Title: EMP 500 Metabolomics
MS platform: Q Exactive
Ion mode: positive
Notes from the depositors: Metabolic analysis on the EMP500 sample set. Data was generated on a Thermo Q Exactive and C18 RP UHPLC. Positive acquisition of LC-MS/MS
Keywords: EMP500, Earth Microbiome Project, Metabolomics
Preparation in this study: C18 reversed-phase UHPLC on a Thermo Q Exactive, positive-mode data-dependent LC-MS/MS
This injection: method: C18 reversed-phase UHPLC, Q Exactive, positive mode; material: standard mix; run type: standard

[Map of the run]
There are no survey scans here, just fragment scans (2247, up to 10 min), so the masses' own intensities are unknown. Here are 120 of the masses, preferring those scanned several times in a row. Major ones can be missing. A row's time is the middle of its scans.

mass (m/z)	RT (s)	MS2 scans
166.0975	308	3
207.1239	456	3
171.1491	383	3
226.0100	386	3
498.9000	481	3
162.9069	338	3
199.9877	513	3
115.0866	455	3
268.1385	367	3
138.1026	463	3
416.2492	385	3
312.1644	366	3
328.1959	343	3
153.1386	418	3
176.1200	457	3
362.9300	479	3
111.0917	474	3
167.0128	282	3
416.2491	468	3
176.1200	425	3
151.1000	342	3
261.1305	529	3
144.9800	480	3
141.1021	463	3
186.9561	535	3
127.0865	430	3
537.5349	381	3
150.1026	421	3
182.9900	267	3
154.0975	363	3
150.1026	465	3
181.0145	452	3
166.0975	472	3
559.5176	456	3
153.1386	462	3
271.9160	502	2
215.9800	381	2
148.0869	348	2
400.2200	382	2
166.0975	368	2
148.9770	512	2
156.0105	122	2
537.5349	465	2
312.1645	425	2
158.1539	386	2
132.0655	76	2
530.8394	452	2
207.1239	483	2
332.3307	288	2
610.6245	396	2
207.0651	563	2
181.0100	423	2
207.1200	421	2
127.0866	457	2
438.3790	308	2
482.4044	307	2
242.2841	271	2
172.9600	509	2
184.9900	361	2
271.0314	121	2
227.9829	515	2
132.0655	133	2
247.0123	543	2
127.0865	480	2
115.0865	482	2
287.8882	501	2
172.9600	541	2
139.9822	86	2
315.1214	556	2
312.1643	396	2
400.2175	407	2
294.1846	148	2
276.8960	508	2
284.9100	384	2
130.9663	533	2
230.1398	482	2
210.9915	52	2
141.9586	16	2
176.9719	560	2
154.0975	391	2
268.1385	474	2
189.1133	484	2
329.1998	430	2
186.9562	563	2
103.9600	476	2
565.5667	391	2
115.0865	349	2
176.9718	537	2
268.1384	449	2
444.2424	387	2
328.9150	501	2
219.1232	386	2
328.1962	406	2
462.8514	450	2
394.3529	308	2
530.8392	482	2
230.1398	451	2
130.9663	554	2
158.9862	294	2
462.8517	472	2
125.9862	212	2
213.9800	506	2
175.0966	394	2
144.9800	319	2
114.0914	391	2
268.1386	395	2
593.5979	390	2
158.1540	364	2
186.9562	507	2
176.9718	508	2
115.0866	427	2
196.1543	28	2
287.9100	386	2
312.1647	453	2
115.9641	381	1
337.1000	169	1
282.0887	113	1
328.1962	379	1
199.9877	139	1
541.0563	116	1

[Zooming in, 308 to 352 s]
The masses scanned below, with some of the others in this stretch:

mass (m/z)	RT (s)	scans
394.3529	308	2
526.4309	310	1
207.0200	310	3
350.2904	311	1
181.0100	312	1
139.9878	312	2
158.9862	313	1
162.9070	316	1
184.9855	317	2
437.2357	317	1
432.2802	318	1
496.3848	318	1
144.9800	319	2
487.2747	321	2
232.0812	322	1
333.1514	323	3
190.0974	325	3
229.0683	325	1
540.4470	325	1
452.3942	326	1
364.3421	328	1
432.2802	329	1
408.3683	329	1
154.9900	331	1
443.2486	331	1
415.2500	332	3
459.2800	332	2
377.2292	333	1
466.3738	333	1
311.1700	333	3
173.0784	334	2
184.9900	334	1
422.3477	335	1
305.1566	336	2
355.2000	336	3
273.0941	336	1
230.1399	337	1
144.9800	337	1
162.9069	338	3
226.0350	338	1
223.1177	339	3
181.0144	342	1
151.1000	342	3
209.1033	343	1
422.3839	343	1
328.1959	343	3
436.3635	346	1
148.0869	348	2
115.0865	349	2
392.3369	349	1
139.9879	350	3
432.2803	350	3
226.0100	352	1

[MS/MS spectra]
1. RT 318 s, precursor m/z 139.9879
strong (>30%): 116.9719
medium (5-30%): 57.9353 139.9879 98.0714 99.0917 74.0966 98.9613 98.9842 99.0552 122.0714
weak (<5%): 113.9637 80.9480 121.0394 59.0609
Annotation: Likely nickel adduct ion: NiC4H6N2+.

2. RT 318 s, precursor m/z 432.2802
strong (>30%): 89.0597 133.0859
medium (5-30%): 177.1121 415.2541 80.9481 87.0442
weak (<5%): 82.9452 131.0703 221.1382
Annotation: Likely Nonaethylene glycol, OCCOCCOCCOCCOCCOCCOCCOCCOCCO (C18H38O10, [M+NH4]+). Class: Organooxygen compounds.
Candidates for C18H38O10 [M+NH4]+, with the chance of each: Nonaethylene glycol, OCCOCCOCCOCCOCCOCCOCCOCCOCCO: 88% | none of these: 12%
Peak formulas, by exact mass: 87.0442 C4H7O2+ | 89.0597 C4H9O2+ (*CCOCCO) | 177.1121 C8H17O4+ (*CCOCCOCCOCCO) | 415.2541 C18H39O10+ (NH3 lost)

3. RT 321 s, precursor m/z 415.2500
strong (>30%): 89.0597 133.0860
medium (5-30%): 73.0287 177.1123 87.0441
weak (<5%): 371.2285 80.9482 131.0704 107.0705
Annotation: Formula candidates: C22H39O5S+ 0.69. Top candidate: [M+H]+ of C22H38O5S. Assuming C22H39O5S+: fragments: 87.0441 C4H7O2+, 73.0287 C3H5O2+.

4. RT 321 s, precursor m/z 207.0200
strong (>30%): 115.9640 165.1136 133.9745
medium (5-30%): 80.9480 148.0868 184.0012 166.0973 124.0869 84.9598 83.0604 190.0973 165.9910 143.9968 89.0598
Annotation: No confident match or formula.

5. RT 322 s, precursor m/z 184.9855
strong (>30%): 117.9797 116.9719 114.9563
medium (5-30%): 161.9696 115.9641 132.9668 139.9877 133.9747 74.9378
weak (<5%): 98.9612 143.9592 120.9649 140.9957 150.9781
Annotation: Likely inorganic or metal-containing ion.

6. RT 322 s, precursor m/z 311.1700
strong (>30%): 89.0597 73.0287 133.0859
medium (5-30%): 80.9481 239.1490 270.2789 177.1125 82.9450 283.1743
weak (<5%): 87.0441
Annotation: [M+H]+ of C13H26O8; best candidate, uncertain: O=COCCOCCOCCOCCOCCOCCO.
Candidates for C13H26O8 [M+H]+, with the chance of each: O=COCCOCCOCCOCCOCCOCCO: 64% | O=C(O)CCOCCOCCOCCOCCOCCO: 4% | none of these: 32%
Peak formulas, by exact mass: 73.0287 C3H5O2+ | 87.0441 C4H7O2+ | 89.0597 C4H9O2+ | 177.1125 C8H17O4+ | 239.1490 C10H23O6+ (C3H4O2 lost) | 283.1743 C12H27O7+ (CO lost)

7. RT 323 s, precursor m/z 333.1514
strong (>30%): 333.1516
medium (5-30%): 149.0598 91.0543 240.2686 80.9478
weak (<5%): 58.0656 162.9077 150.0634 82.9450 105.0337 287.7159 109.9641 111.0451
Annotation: C13H26NaO8+; most likely C13H26O8 as [M+Na]+. No structure assigned. Another ion of the same compound would help confirm this.
Peak formulas, by exact mass: 91.0543 C7H7+ | 105.0337 C7H5O+ | 111.0451 C6H7O2+ | 149.0598 C9H9O2+ | 333.1516 precursor

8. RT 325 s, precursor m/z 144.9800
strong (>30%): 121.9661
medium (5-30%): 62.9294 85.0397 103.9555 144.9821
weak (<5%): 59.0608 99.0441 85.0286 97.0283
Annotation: Likely inorganic or metal-containing ion. This scan alone may not settle the call.

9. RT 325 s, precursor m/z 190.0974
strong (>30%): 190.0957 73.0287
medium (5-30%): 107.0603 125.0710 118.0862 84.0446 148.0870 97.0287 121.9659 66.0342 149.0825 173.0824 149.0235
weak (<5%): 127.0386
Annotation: Mass differences fit C2H2O to 148.0870. Small ions: 148.0870 C8H10N3+, 107.0603 C6H7N2+, 84.0446 C4H6NO+, 66.0342 C4H4N+.

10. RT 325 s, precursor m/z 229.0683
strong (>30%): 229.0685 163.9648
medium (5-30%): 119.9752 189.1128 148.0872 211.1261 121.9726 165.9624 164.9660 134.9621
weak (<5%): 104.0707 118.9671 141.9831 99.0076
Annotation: Not annotated.

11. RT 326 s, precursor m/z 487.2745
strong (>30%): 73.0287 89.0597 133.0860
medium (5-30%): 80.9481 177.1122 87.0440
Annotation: Best ion formula, uncertain: C21H43O12+.
Candidates for C21H42O12 [M+H]+, with the chance of each: O=COCCOCCOCCOCCOCCOCCOCCOCCOCCOCCO (in silico): 14% | none of these: 86%
Peak formulas, by exact mass: 73.0287 C3H5O2+ | 87.0440 C4H7O2+ | 89.0597 C4H9O2+ | 177.1122 C8H17O4+

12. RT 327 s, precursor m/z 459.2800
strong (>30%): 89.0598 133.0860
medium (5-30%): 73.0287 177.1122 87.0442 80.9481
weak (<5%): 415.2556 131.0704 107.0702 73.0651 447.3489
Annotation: [M+H]+ of C20H42O11; best candidate, uncertain: decaethylene glycol, OCCOCCOCCOCCOCCOCCOCCOCCOCCOCCO. Class: Organooxygen compounds.
Candidates for C20H42O11 [M+H]+, with the chance of each: decaethylene glycol, OCCOCCOCCOCCOCCOCCOCCOCCOCCOCCO: 67% | none of these: 33%
Peak formulas, by exact mass: 73.0287 C3H5O2+ | 87.0442 C4H7O2+ | 89.0598 C4H9O2+ | 177.1122 C8H17O4+

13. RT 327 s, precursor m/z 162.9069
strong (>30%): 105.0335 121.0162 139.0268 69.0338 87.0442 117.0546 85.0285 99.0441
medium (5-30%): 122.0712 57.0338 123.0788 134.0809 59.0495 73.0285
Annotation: Unknown.

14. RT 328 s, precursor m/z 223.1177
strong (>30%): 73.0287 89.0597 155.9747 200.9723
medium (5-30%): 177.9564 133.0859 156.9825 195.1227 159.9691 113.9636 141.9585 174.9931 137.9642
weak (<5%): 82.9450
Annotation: [M+H]+ of C9H18O6; best candidate, uncertain: 2-[2-[2-(2-hydroxyethoxy)ethoxy]ethoxy]ethyl formate, O=COCCOCCOCCOCCO. Class: Carboxylic acids and derivatives.
Candidates for C9H18O6 [M+H]+, with the chance of each: 2-[2-[2-(2-hydroxyethoxy)ethoxy]ethoxy]ethyl formate, O=COCCOCCOCCOCCO: 51% | none of these: 49%
Peak formulas, by exact mass: 73.0287 C3H5O2+ | 89.0597 C4H9O2+ | 195.1227 C8H19O5+ (CO lost)

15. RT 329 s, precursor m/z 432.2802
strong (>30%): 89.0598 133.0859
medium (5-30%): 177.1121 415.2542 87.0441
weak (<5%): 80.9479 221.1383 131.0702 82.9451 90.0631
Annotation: Likely Nonaethylene glycol, OCCOCCOCCOCCOCCOCCOCCOCCOCCO (C18H38O10, [M+NH4]+). Class: Organooxygen compounds.
Candidates for C18H38O10 [M+NH4]+, with the chance of each: Nonaethylene glycol, OCCOCCOCCOCCOCCOCCOCCOCCOCCO: 88% | none of these: 12%
Peak formulas, by exact mass: 87.0441 C4H7O2+ | 89.0598 C4H9O2+ (*CCOCCO) | 177.1121 C8H17O4+ (*CCOCCOCCOCCO) | 415.2542 C18H39O10+ (NH3 lost)

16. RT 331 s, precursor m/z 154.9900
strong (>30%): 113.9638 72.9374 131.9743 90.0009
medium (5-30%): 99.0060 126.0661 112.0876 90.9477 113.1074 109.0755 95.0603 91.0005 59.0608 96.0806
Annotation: Likely iron adduct ion: FeC4H7N2O+.

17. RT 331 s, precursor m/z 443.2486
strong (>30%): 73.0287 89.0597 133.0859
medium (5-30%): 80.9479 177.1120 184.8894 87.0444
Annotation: C19H39O11+; most likely C19H38O11 as [M+H]+. No structure assigned.
Candidates for C19H38O11 [M+H]+, with the chance of each: O=COCCOCCOCCOCCOCCOCCOCCOCCOCCO (in silico): 17% | O=C(O)CCOCCOCCOCCOCCOCCOCCOCCOCCO: 5% | none of these: 78%
Peak formulas, by exact mass: 73.0287 C3H5O2+ | 87.0444 C4H7O2+ | 89.0597 C4H9O2+ | 177.1120 C8H17O4+

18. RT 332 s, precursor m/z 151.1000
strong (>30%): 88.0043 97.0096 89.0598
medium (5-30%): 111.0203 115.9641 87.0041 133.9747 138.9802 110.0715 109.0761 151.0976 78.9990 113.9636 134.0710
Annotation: Small ions: 110.0715 C5H8N3+.

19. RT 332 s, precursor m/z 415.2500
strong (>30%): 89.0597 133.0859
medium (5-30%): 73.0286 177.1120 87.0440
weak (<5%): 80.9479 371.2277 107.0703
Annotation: Formula candidates: C22H39O5S+ 0.22. Small ions: 89.0597 C4H9O2+, 87.0440 C4H7O2+, 73.0286 C3H5O2+.

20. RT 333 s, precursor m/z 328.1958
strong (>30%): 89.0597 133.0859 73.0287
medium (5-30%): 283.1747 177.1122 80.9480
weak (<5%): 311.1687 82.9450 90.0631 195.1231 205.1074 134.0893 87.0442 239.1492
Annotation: Likely O=COCCOCCOCCOCCOCCOCCO (C13H26O8, [M+NH4]+). Class: Carboxylic acids and derivatives.
Candidates for C13H26O8 [M+NH4]+, with the chance of each: O=COCCOCCOCCOCCOCCOCCO: 75% | none of these: 25%
Peak formulas, by exact mass: 73.0287 C3H5O2+ | 89.0597 C4H9O2+ (*CCOCCO) | 177.1122 C8H17O4+ (*CCOCCOCCOCCO) | 283.1747 C12H27O7+ (CH3NO lost)

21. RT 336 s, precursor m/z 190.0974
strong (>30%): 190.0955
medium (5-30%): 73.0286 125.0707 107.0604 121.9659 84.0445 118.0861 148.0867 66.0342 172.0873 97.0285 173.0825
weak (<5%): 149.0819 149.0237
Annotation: Mass differences fit H2O to 172.0873, C2H2O to 148.0867. Small ions: 148.0867 C8H10N3+, 107.0604 C6H7N2+, 84.0445 C4H6NO+, 66.0342 C4H4N+.

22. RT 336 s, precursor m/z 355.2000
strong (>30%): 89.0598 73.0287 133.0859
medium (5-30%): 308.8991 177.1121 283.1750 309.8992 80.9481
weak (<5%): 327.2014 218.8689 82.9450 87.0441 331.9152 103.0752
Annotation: Small ions: 89.0598 C4H9O2+, 73.0287 C3H5O2+.

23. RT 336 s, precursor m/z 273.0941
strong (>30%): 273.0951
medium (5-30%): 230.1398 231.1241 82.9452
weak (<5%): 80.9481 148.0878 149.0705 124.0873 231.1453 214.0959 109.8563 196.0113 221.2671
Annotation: Best ion formula, uncertain: C10H18NaO7+. Another ion of the same compound would help confirm this.

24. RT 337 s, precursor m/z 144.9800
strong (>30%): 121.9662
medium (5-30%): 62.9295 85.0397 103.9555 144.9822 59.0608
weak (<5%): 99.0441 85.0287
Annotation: Likely inorganic or metal-containing ion. This scan alone may not settle the call.

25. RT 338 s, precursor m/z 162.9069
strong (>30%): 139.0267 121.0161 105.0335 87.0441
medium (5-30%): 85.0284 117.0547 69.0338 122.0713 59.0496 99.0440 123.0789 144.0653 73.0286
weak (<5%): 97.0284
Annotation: Unassigned.

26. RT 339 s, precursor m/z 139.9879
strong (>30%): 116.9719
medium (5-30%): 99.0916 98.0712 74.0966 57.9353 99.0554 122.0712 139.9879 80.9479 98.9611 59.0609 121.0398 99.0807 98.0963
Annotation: Likely nickel adduct ion: NiC4H6N2+.

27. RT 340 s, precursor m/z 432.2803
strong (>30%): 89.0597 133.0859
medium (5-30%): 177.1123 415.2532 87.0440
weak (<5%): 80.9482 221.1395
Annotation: Likely Nonaethylene glycol, OCCOCCOCCOCCOCCOCCOCCOCCOCCO (C18H38O10, [M+NH4]+). Class: Organooxygen compounds.
Candidates for C18H38O10 [M+NH4]+, with the chance of each: Nonaethylene glycol, OCCOCCOCCOCCOCCOCCOCCOCCOCCO: 88% | none of these: 12%
Peak formulas, by exact mass: 87.0440 C4H7O2+ | 89.0597 C4H9O2+ (*CCOCCO) | 177.1123 C8H17O4+ (*CCOCCOCCOCCO) | 415.2532 C18H39O10+ (NH3 lost)

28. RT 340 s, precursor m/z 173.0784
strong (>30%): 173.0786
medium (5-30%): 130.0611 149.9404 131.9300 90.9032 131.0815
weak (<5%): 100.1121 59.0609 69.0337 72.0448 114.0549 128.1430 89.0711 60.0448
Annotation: Best ion formula, uncertain: C6H14NaO4+. Another ion of the same compound would help confirm this.

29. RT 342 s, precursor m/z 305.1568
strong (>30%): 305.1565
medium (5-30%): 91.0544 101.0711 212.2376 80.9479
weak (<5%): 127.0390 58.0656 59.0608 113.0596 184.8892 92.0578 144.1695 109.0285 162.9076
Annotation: The ion is C12H26NaO7+. Another ion of the same compound would help confirm this.

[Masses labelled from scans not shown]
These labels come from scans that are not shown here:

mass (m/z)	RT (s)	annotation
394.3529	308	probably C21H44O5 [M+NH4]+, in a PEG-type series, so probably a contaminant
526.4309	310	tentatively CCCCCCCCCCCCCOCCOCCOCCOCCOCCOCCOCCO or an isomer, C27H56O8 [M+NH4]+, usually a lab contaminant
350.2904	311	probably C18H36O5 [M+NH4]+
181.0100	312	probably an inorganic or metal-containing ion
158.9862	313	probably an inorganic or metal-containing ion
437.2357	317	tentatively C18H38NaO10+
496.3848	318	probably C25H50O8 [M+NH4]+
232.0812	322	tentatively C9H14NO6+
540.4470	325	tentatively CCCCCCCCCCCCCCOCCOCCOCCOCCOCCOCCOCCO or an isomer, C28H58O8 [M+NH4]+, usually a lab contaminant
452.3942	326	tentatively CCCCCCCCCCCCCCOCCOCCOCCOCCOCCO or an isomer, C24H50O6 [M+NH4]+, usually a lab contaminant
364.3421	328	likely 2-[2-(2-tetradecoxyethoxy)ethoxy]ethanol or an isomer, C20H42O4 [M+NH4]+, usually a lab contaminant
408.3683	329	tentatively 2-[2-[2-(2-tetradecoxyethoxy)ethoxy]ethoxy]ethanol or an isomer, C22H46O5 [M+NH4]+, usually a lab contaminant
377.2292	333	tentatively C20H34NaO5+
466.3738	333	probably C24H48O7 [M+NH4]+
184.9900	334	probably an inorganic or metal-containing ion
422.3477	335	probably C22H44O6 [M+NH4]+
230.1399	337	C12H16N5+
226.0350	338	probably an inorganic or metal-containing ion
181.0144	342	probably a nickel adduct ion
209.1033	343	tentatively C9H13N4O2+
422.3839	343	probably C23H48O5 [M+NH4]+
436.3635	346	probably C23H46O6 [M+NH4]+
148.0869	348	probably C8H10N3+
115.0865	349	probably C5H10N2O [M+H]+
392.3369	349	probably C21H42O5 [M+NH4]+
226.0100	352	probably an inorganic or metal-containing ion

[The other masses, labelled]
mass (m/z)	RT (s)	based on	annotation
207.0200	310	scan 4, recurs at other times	unknown (perhaps background, or a peak's tail)
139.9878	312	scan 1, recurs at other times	probably a nickel adduct ion (perhaps background, or a peak's tail)
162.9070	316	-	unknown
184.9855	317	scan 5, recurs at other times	probably an inorganic or metal-containing ion (perhaps background, or a peak's tail)
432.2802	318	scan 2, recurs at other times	likely Nonaethylene glycol, C18H38O10 [M+NH4]+, usually a lab contaminant (perhaps background, or a peak's tail)
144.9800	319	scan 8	probably an inorganic or metal-containing ion
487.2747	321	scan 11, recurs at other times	tentatively C21H43O12+ (perhaps background, or a peak's tail)
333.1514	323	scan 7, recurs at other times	probably C13H26O8 [M+Na]+ (perhaps background, or a peak's tail)
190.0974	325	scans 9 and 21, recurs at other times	unknown (perhaps background, or a peak's tail)
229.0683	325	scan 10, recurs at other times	unknown (perhaps background, or a peak's tail)
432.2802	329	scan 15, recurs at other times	likely Nonaethylene glycol, C18H38O10 [M+NH4]+, usually a lab contaminant (perhaps background, or a peak's tail)
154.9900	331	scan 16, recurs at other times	probably an iron adduct ion (perhaps background, or a peak's tail)
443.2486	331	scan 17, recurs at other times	probably C19H38O11 [M+H]+ (perhaps background, or a peak's tail)
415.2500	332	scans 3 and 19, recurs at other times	unknown (perhaps background, or a peak's tail)
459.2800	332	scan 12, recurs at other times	tentatively decaethylene glycol, C20H42O11 [M+H]+, usually a lab contaminant (perhaps background, or a peak's tail)
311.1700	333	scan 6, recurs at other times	tentatively O=COCCOCCOCCOCCOCCOCCO, C13H26O8 [M+H]+, usually a lab contaminant (perhaps background, or a peak's tail)
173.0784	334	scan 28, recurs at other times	tentatively C6H14NaO4+ (perhaps background, or a peak's tail)
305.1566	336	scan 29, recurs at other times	probably C12H26NaO7+ (perhaps background, or a peak's tail)
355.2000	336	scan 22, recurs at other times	unknown (perhaps background, or a peak's tail)
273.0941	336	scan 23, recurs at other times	tentatively C10H18NaO7+ (perhaps background, or a peak's tail)
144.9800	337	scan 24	probably an inorganic or metal-containing ion
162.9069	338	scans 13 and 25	unknown
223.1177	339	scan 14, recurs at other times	tentatively 2-[2-[2-(2-hydroxyethoxy)ethoxy]ethoxy]ethyl formate, C9H18O6 [M+H]+, usually a lab contaminant (perhaps background, or a peak's tail)
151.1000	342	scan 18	unknown
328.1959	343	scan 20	likely O=COCCOCCOCCOCCOCCOCCO, C13H26O8 [M+NH4]+, usually a lab contaminant
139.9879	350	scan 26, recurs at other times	probably a nickel adduct ion (perhaps background, or a peak's tail)
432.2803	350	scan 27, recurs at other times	likely Nonaethylene glycol, C18H38O10 [M+NH4]+, usually a lab contaminant (perhaps background, or a peak's tail)